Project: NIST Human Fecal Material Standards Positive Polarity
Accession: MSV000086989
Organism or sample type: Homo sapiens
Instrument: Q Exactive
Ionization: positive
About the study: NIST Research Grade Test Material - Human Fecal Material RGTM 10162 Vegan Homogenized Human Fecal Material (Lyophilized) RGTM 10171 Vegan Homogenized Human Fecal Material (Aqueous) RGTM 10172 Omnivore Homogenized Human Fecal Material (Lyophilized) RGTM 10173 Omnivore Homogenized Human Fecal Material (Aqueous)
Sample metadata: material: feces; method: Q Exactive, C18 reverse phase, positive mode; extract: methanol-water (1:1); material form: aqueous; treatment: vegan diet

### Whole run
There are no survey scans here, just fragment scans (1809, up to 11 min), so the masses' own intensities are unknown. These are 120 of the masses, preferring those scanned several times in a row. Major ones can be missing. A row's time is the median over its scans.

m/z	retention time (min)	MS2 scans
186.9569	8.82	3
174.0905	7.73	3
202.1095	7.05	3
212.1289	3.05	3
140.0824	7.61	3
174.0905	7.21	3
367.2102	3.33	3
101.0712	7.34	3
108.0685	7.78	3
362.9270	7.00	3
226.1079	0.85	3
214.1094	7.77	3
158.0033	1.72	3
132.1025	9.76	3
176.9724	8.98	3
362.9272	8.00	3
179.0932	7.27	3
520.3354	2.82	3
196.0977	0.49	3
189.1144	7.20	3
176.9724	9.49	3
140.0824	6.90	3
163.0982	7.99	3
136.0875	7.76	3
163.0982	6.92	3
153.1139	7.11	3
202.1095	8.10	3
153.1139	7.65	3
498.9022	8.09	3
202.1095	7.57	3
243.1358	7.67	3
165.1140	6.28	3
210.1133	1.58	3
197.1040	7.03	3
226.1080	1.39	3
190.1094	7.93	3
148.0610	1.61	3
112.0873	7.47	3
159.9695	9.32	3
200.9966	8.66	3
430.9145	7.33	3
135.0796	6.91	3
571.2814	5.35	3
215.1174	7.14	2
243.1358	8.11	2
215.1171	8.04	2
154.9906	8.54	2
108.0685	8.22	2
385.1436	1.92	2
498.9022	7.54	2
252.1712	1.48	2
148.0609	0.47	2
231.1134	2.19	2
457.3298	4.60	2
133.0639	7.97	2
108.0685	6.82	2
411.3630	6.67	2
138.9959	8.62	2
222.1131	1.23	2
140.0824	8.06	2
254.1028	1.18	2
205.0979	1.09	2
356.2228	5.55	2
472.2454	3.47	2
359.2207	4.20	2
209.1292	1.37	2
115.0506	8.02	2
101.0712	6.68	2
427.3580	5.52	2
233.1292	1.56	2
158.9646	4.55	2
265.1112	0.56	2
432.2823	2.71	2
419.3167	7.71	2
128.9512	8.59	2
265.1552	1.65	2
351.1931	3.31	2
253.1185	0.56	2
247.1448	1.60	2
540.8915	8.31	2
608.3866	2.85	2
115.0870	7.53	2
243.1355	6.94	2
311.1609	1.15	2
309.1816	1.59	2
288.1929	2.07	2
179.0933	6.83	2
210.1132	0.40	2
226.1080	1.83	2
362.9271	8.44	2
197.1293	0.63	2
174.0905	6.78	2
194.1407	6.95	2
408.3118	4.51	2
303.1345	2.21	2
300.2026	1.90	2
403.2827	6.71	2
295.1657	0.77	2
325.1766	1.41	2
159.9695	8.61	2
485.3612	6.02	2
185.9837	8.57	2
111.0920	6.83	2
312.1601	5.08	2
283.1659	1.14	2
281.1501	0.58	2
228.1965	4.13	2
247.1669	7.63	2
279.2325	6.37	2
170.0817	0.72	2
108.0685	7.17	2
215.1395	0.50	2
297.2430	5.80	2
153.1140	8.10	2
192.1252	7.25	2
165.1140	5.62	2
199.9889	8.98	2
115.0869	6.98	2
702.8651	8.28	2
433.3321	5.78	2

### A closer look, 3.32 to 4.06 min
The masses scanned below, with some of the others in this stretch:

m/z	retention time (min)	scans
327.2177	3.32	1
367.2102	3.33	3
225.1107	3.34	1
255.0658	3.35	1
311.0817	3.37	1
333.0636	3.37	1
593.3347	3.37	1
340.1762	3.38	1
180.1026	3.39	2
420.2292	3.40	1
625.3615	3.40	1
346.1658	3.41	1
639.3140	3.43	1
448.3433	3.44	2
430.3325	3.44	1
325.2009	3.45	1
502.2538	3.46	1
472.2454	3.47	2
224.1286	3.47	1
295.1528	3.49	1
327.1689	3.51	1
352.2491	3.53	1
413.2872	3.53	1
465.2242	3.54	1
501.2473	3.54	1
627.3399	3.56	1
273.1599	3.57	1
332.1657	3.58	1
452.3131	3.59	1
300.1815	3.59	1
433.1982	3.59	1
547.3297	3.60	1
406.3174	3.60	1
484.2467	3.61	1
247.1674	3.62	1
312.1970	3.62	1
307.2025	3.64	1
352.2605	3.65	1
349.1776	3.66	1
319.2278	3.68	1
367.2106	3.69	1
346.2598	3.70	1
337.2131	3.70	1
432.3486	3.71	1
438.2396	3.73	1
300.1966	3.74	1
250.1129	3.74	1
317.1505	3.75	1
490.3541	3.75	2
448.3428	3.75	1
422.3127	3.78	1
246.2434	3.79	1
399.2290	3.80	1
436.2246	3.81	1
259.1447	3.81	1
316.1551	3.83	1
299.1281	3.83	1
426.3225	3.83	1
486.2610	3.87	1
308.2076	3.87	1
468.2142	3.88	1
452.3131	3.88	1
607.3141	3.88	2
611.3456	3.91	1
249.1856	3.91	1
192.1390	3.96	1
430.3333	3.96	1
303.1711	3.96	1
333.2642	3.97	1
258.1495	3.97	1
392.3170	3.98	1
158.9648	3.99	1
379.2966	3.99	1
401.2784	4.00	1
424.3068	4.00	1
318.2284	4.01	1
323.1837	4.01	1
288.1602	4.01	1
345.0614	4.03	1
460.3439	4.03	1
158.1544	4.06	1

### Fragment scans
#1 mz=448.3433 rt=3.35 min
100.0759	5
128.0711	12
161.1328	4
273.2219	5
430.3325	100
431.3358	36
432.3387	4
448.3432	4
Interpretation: The ion is C27H46NO4+.
Peaks: 100.0759 C5H10NO+; 128.0711 C6H10NO2+; 161.1328 C12H17+; 273.2219 C19H29O+; 430.3325 C27H44NO3+; 448.3432 C27H46NO4+ precursor

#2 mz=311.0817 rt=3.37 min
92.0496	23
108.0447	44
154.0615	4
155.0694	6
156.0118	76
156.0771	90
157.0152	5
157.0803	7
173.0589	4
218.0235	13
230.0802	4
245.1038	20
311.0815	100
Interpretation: Sulfadimethoxine, C12H14N4O4S, [M+H]+, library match (level 2). SMILES COc1cc(NS(=O)(=O)c2ccc(N)cc2)nc(OC)n1 Alternative with the same formula: Sulfadoxine (COc1ncnc(NS(=O)(=O)c2ccc(N)cc2)c1OC).
Peaks: 92.0496 C6H6N+; 108.0447 C6H6NO+; 154.0615 C6H8N3O2+; 156.0118 C6H6NO2S+; 156.0771 C6H10N3O2+; 218.0235 C6H8N3O4S+; 245.1038 C12H13N4O2+; 311.0815 C12H15N4O4S+ precursor

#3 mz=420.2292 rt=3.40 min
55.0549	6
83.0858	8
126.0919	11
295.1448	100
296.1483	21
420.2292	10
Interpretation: Likely formula C25H29N3O3 ([M+H]+, ion C25H30N3O3+).
Peaks: 55.0549 C4H7+; 83.0858 C6H11+; 126.0919 C7H12NO+; 295.1448 C18H19N2O2+; 420.2292 C25H30N3O3+ precursor

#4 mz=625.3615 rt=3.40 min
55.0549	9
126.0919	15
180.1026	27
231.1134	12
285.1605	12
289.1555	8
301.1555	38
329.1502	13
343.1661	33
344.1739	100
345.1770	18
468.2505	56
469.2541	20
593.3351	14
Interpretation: Likely formula C34H48N4O7 ([M+H]+, ion C34H49N4O7+).
Peaks: 55.0549 C4H7+; 126.0919 C7H12NO+; 180.1026 C10H14NO2+; 231.1134 C13H15N2O2+; 285.1605 C17H21N2O2+; 289.1555 C16H21N2O3+; 301.1555 C17H21N2O3+; 329.1502 C18H21N2O4+; 343.1661 C19H23N2O4+; 344.1739 C19H24N2O4+•; 468.2505 C26H34N3O5+; 593.3351 C33H45N4O6+

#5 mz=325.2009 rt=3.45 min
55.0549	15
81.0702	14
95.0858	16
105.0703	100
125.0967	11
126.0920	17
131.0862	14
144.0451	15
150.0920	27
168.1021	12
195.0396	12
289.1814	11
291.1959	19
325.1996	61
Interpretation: Low-mass fragments fit 150.0920 C9H12NO+, 131.0862 C10H11+, 126.0920 C7H12NO+, 125.0967 C8H13O+, 105.0703 C8H9+, 95.0858 C7H11+, 81.0702 C6H9+, 55.0549 C4H7+.

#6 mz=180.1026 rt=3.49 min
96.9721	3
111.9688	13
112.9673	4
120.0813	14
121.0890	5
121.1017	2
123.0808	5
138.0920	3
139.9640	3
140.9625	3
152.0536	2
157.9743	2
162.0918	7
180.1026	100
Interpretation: The ion is C10H14NO2+. May be an in-source fragment.
Peaks: 120.0813 C8H10N+; 121.0890 C8H11N+•; 121.1017 C9H13+; 123.0808 C8H11O+; 138.0920 C8H12NO+; 162.0918 C10H12NO+; 180.1026 C10H14NO2+ precursor

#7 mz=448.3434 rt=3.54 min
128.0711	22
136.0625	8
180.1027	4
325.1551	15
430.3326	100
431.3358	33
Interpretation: The ion is C27H46NO4+. Likely class: Steroids and steroid derivatives.
Peaks: 128.0711 C6H10NO2+; 180.1027 C10H14NO2+; 430.3326 C27H44NO3+

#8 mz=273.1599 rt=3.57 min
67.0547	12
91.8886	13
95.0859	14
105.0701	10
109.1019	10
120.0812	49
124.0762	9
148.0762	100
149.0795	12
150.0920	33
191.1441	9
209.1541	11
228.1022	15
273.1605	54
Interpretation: Neutral losses: C2H7N to 228.1022. Low-mass fragments fit 150.0920 C9H12NO+, 124.0762 C7H10NO+, 120.0812 C8H10N+, 109.1019 C8H13+, 105.0701 C8H9+, 95.0859 C7H11+, 67.0547 C5H7+. Formula candidates: C16H21N2O2+, score 0.29.

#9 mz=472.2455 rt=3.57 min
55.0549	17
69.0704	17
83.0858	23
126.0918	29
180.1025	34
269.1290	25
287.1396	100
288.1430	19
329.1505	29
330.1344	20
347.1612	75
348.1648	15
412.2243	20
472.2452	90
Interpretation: Likely formula C25H33N3O6 ([M+H]+, ion C25H34N3O6+).
Peaks: 55.0549 C4H7+; 69.0704 C5H9+; 83.0858 C6H11+; 126.0918 C7H12NO+; 180.1025 C10H14NO2+; 269.1290 C16H17N2O2+; 287.1396 C16H19N2O3+; 329.1505 C18H21N2O4+; 330.1344 C18H20NO5+; 347.1612 C18H23N2O5+; 412.2243 C23H30N3O4+; 472.2452 C25H34N3O6+ precursor

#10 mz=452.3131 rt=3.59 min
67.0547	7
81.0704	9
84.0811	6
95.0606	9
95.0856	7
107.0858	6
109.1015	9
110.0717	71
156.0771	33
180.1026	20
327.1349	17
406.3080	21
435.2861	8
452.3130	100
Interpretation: Likely formula C24H41N3O5 ([M+H]+, ion C24H42N3O5+).
Structure candidates for C24H41N3O5 [M+H]+, most likely first: O=C(O)CCCCCCCCCCCCCCCCC(=O)NC(Cc1cnc[nH]1)C(=O)O (in silico) 14%; O=C(CCCCCCCC1OC1CCCCCCCCO)NC(Cc1cnc[nH]1)C(=O)O (in silico) 7%; other 79%
Peaks: 67.0547 C5H7+; 81.0704 C6H9+; 84.0811 C5H10N+; 95.0606 C5H7N2+; 95.0856 C7H11+; 107.0858 C8H11+; 109.1015 C8H13+; 110.0717 C5H8N3+; 156.0771 C6H10N3O2+; 180.1026 C10H14NO2+; 406.3080 C23H40N3O3+; 435.2861 C24H39N2O5+; 452.3130 C24H42N3O5+ precursor

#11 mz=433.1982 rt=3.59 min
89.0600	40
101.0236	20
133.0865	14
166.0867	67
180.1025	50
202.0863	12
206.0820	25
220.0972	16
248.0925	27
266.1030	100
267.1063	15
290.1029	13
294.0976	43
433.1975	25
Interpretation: The ion is C22H29N2O7+.
Peaks: 89.0600 C4H9O2+; 101.0236 C4H5O3+; 133.0865 C6H13O3+; 166.0867 C9H12NO2+; 180.1025 C10H14NO2+; 202.0863 C12H12NO2+; 206.0820 C11H12NO3+; 220.0972 C12H14NO3+; 248.0925 C13H14NO4+; 266.1030 C13H16NO5+; 290.1029 C15H16NO5+; 294.0976 C14H16NO6+; 433.1975 C22H29N2O7+ precursor

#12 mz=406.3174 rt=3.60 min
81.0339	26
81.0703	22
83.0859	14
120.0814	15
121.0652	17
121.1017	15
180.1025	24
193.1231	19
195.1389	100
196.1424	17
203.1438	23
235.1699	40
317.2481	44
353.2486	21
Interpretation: The ion is C21H44NO6+.
Peaks: 81.0339 C5H5O+; 81.0703 C6H9+; 83.0859 C6H11+; 121.0652 C8H9O+; 121.1017 C9H13+; 180.1025 C10H14NO2+; 193.1231 C12H17O2+; 195.1389 C12H19O2+; 203.1438 C14H19O+; 317.2481 C21H33O2+

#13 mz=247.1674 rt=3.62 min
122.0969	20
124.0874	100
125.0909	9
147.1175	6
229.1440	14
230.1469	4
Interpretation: The ion is C12H19N6+.
Peaks: 122.0969 C8H12N+; 124.0874 C6H10N3+

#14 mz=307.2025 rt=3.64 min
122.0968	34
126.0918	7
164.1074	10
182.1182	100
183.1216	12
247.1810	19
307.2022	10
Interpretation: Best ion formula, uncertain: C17H27N2O3+.
Peaks: 122.0968 C8H12N+; 126.0918 C7H12NO+; 164.1074 C10H14NO+; 182.1182 C10H16NO2+; 247.1810 C15H23N2O+; 307.2022 C17H27N2O3+ precursor

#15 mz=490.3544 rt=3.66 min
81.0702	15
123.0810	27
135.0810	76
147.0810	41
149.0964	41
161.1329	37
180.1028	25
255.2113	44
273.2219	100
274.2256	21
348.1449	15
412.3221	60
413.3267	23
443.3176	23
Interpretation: The ion is C29H48NO5+.
Peaks: 81.0702 C6H9+; 123.0810 C8H11O+; 135.0810 C9H11O+; 147.0810 C10H11O+; 149.0964 C10H13O+; 161.1329 C12H17+; 180.1028 C10H14NO2+; 255.2113 C19H27+; 273.2219 C19H29O+; 412.3221 C27H42NO2+; 443.3176 C28H43O4+

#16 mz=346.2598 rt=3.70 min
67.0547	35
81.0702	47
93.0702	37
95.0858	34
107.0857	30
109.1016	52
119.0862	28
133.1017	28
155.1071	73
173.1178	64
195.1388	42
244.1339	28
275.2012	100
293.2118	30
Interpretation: Likely formula C18H32O5 ([M+NH4]+, ion C18H36NO5+). Likely class: Fatty Acyls.
Peaks: 67.0547 C5H7+; 81.0702 C6H9+; 93.0702 C7H9+; 95.0858 C7H11+; 107.0857 C8H11+; 109.1016 C8H13+; 119.0862 C9H11+; 133.1017 C10H13+; 155.1071 C9H15O2+; 173.1178 C9H17O3+; 275.2012 C18H27O2+; 293.2118 C18H29O3+

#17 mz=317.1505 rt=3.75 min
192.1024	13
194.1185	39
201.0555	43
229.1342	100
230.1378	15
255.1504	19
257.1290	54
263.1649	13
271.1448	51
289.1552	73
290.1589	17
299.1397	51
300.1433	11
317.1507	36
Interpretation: Likely formula C17H20N2O4 ([M+H]+, ion C17H21N2O4+). Likely class: Tetrapyrroles and derivatives.
Structure candidates for C17H20N2O4 [M+H]+, most likely first: CCC1=C(C)C(=O)NC1=Cc1[nH]c(C=O)c(CCC(=O)O)c1C (in silico) 11%; CCC1=C(C)C(=Cc2[nH]c(C=O)c(CCC(=O)O)c2C)NC1=O (in silico) 5%; other 84%
Peaks: 192.1024 C11H14NO2+; 194.1185 C11H16NO2+; 201.0555 C12H9O3+; 229.1342 C14H17N2O+; 255.1504 C16H19N2O+; 257.1290 C15H17N2O2+; 271.1448 C16H19N2O2+; 289.1552 C16H21N2O3+; 299.1397 C17H19N2O3+; 317.1507 C17H21N2O4+ precursor

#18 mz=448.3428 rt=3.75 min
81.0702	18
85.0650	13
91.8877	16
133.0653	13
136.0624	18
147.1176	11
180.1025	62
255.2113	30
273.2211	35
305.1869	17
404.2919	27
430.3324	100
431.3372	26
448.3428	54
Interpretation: The ion is C27H46NO4+.
Peaks: 81.0702 C6H9+; 85.0650 C5H9O+; 133.0653 C9H9O+; 147.1176 C11H15+; 180.1025 C10H14NO2+; 255.2113 C19H27+; 430.3324 C27H44NO3+; 448.3428 C27H46NO4+ precursor

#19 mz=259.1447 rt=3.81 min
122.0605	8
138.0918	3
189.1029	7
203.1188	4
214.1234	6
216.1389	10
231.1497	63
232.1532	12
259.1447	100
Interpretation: The ion is C15H19N2O2+.
Peaks: 122.0605 C7H8NO+; 138.0918 C8H12NO+; 189.1029 C11H13N2O+; 203.1188 C12H15N2O+; 214.1234 C14H16NO+; 216.1389 C14H18NO+; 231.1497 C14H19N2O+; 259.1447 C15H19N2O2+ precursor

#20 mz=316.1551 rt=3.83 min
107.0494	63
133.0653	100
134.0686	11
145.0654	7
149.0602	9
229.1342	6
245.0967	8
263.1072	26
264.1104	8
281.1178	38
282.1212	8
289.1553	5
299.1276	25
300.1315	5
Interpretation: Level 2: Enterolactone | C18H18O4 | [M+NH4]+ | O=C1OCC(Cc2cccc(O)c2)C1Cc1cccc(O)c1.
Peaks: 107.0494 C7H7O+ (piece *Cc1cccc(O)c1); 133.0653 C9H9O+; 145.0654 C10H9O+; 149.0602 C9H9O2+; 245.0967 C18H13O+; 263.1072 C18H15O2+; 281.1178 C18H17O3+

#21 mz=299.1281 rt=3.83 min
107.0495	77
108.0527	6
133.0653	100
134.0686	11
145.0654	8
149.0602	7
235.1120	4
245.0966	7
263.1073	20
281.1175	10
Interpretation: Comes out with scan 20, and together they fit one molecule, C18H18O4, as [M+NH4]+ there and [M+H]+ here. C18H18O4, seen as [M+H]+. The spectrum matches Enterolactone, c1ccc(CC2C(=O)OCC2Cc2cccc(O)c2)cc1O (MSI level 2).
Peaks: 107.0495 C7H7O+ (piece *Cc1cccc(O)c1); 133.0653 C9H9O+; 145.0654 C10H9O+; 149.0602 C9H9O2+; 235.1120 C17H15O+; 245.0966 C18H13O+; 263.1073 C18H15O2+; 281.1175 C18H17O3+

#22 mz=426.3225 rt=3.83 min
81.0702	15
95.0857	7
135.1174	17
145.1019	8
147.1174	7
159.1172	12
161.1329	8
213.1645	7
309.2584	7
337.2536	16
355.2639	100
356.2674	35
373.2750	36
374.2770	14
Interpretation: [M+NH4]+ of C24H40O5: cholic acid, CC(CCC(=O)O)C1CCC2C3C(O)CC4CC(O)CCC4(C)C3CC(O)C12C, or an isomer much like it. Likely class: Steroids and steroid derivatives.
Structure candidates for C24H40O5 [M+NH4]+, most likely first: cholic acid, CC(CCC(=O)O)C1CCC2C3C(O)CC4CC(O)CCC4(C)C3CC(O)C12C 45%; Muricholic acid, CC(CCC(=O)O)C1CCC2C3C(O)C(O)C4CC(O)CCC4(C)C3CCC12C 10%; CC(CCC(=O)O)C1C(O)CC2C3C(O)CC4CCCCC4(C)C3CC(O)C21C 7%; CC(CCC(=O)O)C1CC(O)C2C3CCC4CC(O)CCC4(C)C3C(O)CC12C 5%; 1,3,12-Trihydroxycholan-24-oic acid, CC(CCC(=O)O)C1CCC2C3CCC4CC(O)CC(O)C4(C)C3CC(O)C12C 4%; other 29%
Peaks: 81.0702 C6H9+; 95.0857 C7H11+; 135.1174 C10H15+; 145.1019 C11H13+; 147.1174 C11H15+; 159.1172 C12H15+; 161.1329 C12H17+; 213.1645 C16H21+; 309.2584 C23H33+; 337.2536 C24H33O+; 355.2639 C24H35O2+; 373.2750 C24H37O3+

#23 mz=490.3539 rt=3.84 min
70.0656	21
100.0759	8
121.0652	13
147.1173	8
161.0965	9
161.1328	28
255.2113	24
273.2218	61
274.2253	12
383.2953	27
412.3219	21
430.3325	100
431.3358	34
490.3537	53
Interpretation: Likely formula C29H47NO5 ([M+H]+, ion C29H48NO5+). Likely class: Steroids and steroid derivatives.
Structure candidates for C29H47NO5 [M+H]+, most likely first: CC(=O)OC1CC(CO)CNC12OC1CC3C4CCC5CC(O)CCC5(C)C4CCC3(C)C1C2C (in silico) 15%; CC(=O)OC1CCC2(C)C(CCC3C2CCC2(C)C3CC3OC4(NCC(CO)CC4O)C(C)C32)C1 (in silico) 3%; other 82%
Peaks: 70.0656 C4H8N+; 100.0759 C5H10NO+; 121.0652 C8H9O+; 147.1173 C11H15+; 161.0965 C11H13O+; 161.1328 C12H17+; 255.2113 C19H27+; 273.2218 C19H29O+; 383.2953 C26H39O2+; 412.3219 C27H42NO2+; 430.3325 C27H44NO3+; 490.3537 C29H48NO5+ precursor

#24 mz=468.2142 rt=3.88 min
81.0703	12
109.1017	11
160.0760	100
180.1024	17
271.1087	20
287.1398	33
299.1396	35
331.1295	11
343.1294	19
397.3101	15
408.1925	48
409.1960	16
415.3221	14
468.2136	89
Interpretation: Likely formula C25H29N3O6 ([M+H]+, ion C25H30N3O6+).
Peaks: 81.0703 C6H9+; 109.1017 C8H13+; 160.0760 C10H10NO+; 180.1024 C10H14NO2+; 271.1087 C15H15N2O3+; 287.1398 C16H19N2O3+; 299.1396 C17H19N2O3+; 331.1295 C17H19N2O5+; 343.1294 C18H19N2O5+; 408.1925 C23H26N3O4+; 468.2136 C25H30N3O6+ precursor

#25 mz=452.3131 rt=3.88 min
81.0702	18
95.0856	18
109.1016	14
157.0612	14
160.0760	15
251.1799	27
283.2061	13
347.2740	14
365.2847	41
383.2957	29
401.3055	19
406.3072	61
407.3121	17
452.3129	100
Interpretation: Best ion formula, uncertain: C24H42N3O5+. This spectrum alone may not be enough to confirm it.
Peaks: 81.0702 C6H9+; 95.0856 C7H11+; 109.1016 C8H13+; 157.0612 C6H9N2O3+; 160.0760 C10H10NO+; 406.3072 C23H40N3O3+; 452.3129 C24H42N3O5+ precursor

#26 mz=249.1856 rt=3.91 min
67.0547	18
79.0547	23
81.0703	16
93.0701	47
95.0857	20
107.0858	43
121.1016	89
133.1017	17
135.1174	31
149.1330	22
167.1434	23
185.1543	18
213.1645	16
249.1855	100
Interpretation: The ion is C16H25O2+.
Peaks: 67.0547 C5H7+; 79.0547 C6H7+; 81.0703 C6H9+; 93.0701 C7H9+; 95.0857 C7H11+; 107.0858 C8H11+; 121.1016 C9H13+; 133.1017 C10H13+; 135.1174 C10H15+; 149.1330 C11H17+; 167.1434 C11H19O+; 185.1543 C11H21O2+; 213.1645 C16H21+; 249.1855 C16H25O2+ precursor

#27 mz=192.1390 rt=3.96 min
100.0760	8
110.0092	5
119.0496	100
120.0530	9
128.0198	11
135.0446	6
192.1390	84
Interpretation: The ion is C12H18NO+.
Peaks: 100.0760 C5H10NO+; 119.0496 C8H7O+; 192.1390 C12H18NO+ precursor

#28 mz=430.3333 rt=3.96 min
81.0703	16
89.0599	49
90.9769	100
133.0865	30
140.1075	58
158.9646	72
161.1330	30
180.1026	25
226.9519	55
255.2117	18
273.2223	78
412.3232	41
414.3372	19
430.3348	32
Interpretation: Likely formula C27H43NO3 ([M+H]+, ion C27H44NO3+). Likely class: Steroids and steroid derivatives.
Peaks: 81.0703 C6H9+; 140.1075 C8H14NO+; 161.1330 C12H17+; 180.1026 C10H14NO2+; 255.2117 C19H27+; 273.2223 C19H29O+; 412.3232 C27H42NO2+; 430.3348 C27H44NO3+ precursor

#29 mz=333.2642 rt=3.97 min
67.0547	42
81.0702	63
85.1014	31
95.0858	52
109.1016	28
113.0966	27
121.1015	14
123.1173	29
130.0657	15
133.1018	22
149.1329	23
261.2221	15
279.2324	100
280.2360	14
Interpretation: Likely formula C18H36O5 ([M+H]+, ion C18H37O5+).
Structure candidates for C18H36O5 [M+H]+, most likely first: CCCCCC(O)C(O)CC(O)CCCCCCCCC(=O)O (in silico) 5%; 9,10,13-trihydroxystearic acid, CCCCCC(O)CCC(O)C(O)CCCCCCCC(=O)O 4%; 9,12,13-trihydroxyoctadecanoic acid, CCCCCC(O)C(O)CCC(O)CCCCCCCC(=O)O (in silico) 3%; other 88%
Peaks: 67.0547 C5H7+; 81.0702 C6H9+; 85.1014 C6H13+; 95.0858 C7H11+; 109.1016 C8H13+; 113.0966 C7H13O+; 121.1015 C9H13+; 123.1173 C9H15+; 133.1018 C10H13+; 149.1329 C11H17+; 261.2221 C18H29O+; 279.2324 C18H31O2+

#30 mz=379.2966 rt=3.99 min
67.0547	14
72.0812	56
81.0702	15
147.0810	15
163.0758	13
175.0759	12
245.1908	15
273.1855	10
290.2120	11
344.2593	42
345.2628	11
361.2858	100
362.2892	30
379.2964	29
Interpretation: Likely formula C22H38N2O3 ([M+H]+, ion C22H39N2O3+).
Peaks: 67.0547 C5H7+; 72.0812 C4H10N+; 81.0702 C6H9+; 147.0810 C10H11O+; 163.0758 C10H11O2+; 175.0759 C11H11O2+; 245.1908 C17H25O+; 290.2120 C18H28NO2+; 344.2593 C22H34NO2+; 361.2858 C22H37N2O2+; 379.2964 C22H39N2O3+ precursor

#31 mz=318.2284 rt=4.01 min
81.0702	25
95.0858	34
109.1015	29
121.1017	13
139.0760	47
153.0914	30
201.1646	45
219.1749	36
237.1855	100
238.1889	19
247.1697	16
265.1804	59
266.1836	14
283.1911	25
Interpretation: The ion is C16H32NO5+.
Peaks: 81.0702 C6H9+; 95.0858 C7H11+; 109.1015 C8H13+; 121.1017 C9H13+; 139.0760 C8H11O2+; 153.0914 C9H13O2+; 201.1646 C15H21+; 219.1749 C15H23O+; 237.1855 C15H25O2+; 247.1697 C16H23O2+; 265.1804 C16H25O3+; 283.1911 C16H27O4+

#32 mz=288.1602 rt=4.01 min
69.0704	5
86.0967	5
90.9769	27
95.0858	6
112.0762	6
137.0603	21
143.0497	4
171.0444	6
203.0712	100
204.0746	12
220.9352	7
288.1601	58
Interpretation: The ion is C17H22NO3+.
Peaks: 69.0704 C5H9+; 86.0967 C5H12N+; 95.0858 C7H11+; 112.0762 C6H10NO+; 137.0603 C8H9O2+; 143.0497 C10H7O+; 171.0444 C11H7O2+; 203.0712 C12H11O3+; 288.1601 C17H22NO3+ precursor

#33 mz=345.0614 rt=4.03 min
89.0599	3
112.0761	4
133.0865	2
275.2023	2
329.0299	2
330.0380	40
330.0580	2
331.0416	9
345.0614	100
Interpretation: Likely formula C17H12O8 ([M+H]+, ion C17H13O8+).
Peaks: 329.0299 C16H9O8+; 330.0380 C16H10O8+•; 345.0614 C17H13O8+ precursor

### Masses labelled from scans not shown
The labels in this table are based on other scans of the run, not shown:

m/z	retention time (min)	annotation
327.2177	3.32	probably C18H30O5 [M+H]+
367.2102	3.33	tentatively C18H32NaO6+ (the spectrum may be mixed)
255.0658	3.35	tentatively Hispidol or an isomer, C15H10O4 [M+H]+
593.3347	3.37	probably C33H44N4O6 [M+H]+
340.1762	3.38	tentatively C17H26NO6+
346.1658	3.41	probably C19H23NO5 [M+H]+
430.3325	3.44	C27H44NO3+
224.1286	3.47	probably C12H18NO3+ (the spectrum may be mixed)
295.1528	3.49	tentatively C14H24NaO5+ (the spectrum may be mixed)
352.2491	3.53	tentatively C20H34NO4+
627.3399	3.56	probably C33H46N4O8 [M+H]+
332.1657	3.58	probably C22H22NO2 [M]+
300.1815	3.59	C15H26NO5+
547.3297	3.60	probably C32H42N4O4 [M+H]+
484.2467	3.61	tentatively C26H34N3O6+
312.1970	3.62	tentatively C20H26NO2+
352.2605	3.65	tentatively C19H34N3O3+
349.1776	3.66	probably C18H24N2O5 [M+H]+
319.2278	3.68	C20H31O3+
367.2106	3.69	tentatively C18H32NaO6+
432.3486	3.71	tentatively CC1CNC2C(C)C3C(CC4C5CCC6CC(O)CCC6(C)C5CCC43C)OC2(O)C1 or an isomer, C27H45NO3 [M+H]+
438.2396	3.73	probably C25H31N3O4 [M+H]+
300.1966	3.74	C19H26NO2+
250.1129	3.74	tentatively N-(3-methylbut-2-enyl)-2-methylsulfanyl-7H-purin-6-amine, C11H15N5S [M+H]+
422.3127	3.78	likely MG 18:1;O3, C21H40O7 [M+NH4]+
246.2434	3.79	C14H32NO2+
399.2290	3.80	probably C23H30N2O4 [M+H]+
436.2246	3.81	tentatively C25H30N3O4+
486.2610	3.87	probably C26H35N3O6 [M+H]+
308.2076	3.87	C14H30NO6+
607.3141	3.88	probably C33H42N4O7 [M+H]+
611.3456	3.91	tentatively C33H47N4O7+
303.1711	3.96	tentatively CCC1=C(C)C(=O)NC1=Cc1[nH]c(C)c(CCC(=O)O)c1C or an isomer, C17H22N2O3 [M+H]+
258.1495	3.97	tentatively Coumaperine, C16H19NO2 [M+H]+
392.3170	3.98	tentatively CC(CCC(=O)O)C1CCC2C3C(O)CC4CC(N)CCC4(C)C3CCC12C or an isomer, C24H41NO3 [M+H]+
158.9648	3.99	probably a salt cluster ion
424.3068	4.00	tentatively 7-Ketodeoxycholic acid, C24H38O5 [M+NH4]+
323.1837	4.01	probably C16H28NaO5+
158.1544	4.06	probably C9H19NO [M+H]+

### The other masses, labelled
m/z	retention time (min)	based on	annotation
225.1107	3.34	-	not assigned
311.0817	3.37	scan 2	putatively Sulfadimethoxine or an isomer, C12H14N4O4S [M+H]+, often an added standard
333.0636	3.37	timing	probably [M+Na]+ of the molecule that gives 311.0817 (putatively Sulfadimethoxine or an isomer), often an added standard
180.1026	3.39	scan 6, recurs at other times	C10H14NO2+ (perhaps background, or a peak's tail)
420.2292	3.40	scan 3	probably C25H29N3O3 [M+H]+
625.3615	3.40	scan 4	probably C34H48N4O7 [M+H]+
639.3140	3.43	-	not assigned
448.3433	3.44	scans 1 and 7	C27H46NO4+
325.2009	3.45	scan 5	not assigned
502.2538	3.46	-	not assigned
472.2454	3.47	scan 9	probably C25H33N3O6 [M+H]+
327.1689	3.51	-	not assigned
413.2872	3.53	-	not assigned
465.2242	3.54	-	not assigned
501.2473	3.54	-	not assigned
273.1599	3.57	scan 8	not assigned
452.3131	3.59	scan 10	probably C24H41N3O5 [M+H]+
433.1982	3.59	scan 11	C22H29N2O7+
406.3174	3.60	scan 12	C21H44NO6+
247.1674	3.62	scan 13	C12H19N6+
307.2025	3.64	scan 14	tentatively C17H27N2O3+
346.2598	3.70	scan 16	probably C18H32O5 [M+NH4]+
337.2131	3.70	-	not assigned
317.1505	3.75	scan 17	probably C17H20N2O4 [M+H]+
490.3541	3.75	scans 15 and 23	probably C29H47NO5 [M+H]+
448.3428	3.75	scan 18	C27H46NO4+
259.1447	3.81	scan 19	C15H19N2O2+
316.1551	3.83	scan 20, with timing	probably [M+NH4]+ of the molecule that gives 299.1281 (putatively Enterolactone)
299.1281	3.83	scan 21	putatively Enterolactone, C18H18O4 [M+H]+
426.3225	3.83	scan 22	cholic acid or an isomer, C24H40O5 [M+NH4]+
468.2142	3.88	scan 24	probably C25H29N3O6 [M+H]+
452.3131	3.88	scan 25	tentatively C24H42N3O5+
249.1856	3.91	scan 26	C16H25O2+
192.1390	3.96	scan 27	C12H18NO+
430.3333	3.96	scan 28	probably C27H43NO3 [M+H]+
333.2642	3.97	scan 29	probably C18H36O5 [M+H]+
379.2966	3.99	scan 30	probably C22H38N2O3 [M+H]+
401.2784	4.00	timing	probably [M+Na]+ of the molecule that gives 379.2966 (C22H38N2O3)
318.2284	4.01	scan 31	C16H32NO5+
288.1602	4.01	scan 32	C17H22NO3+
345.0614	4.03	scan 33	probably C17H12O8 [M+H]+
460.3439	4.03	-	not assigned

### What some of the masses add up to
- At 3.37 min, 2 masses probably come from one molecule, putatively Sulfadimethoxine or an isomer (C12H14N4O4S), often an added standard: 311.0817 [M+H]+ and 333.0636 [M+Na]+.
- At 3.83 min, 2 masses probably come from one molecule, putatively Enterolactone (C18H18O4): 299.1281 [M+H]+ and 316.1551 [M+NH4]+.
- At 3.99 min, 2 masses probably come from one molecule, C22H38N2O3: 379.2966 [M+H]+ and 401.2784 [M+Na]+.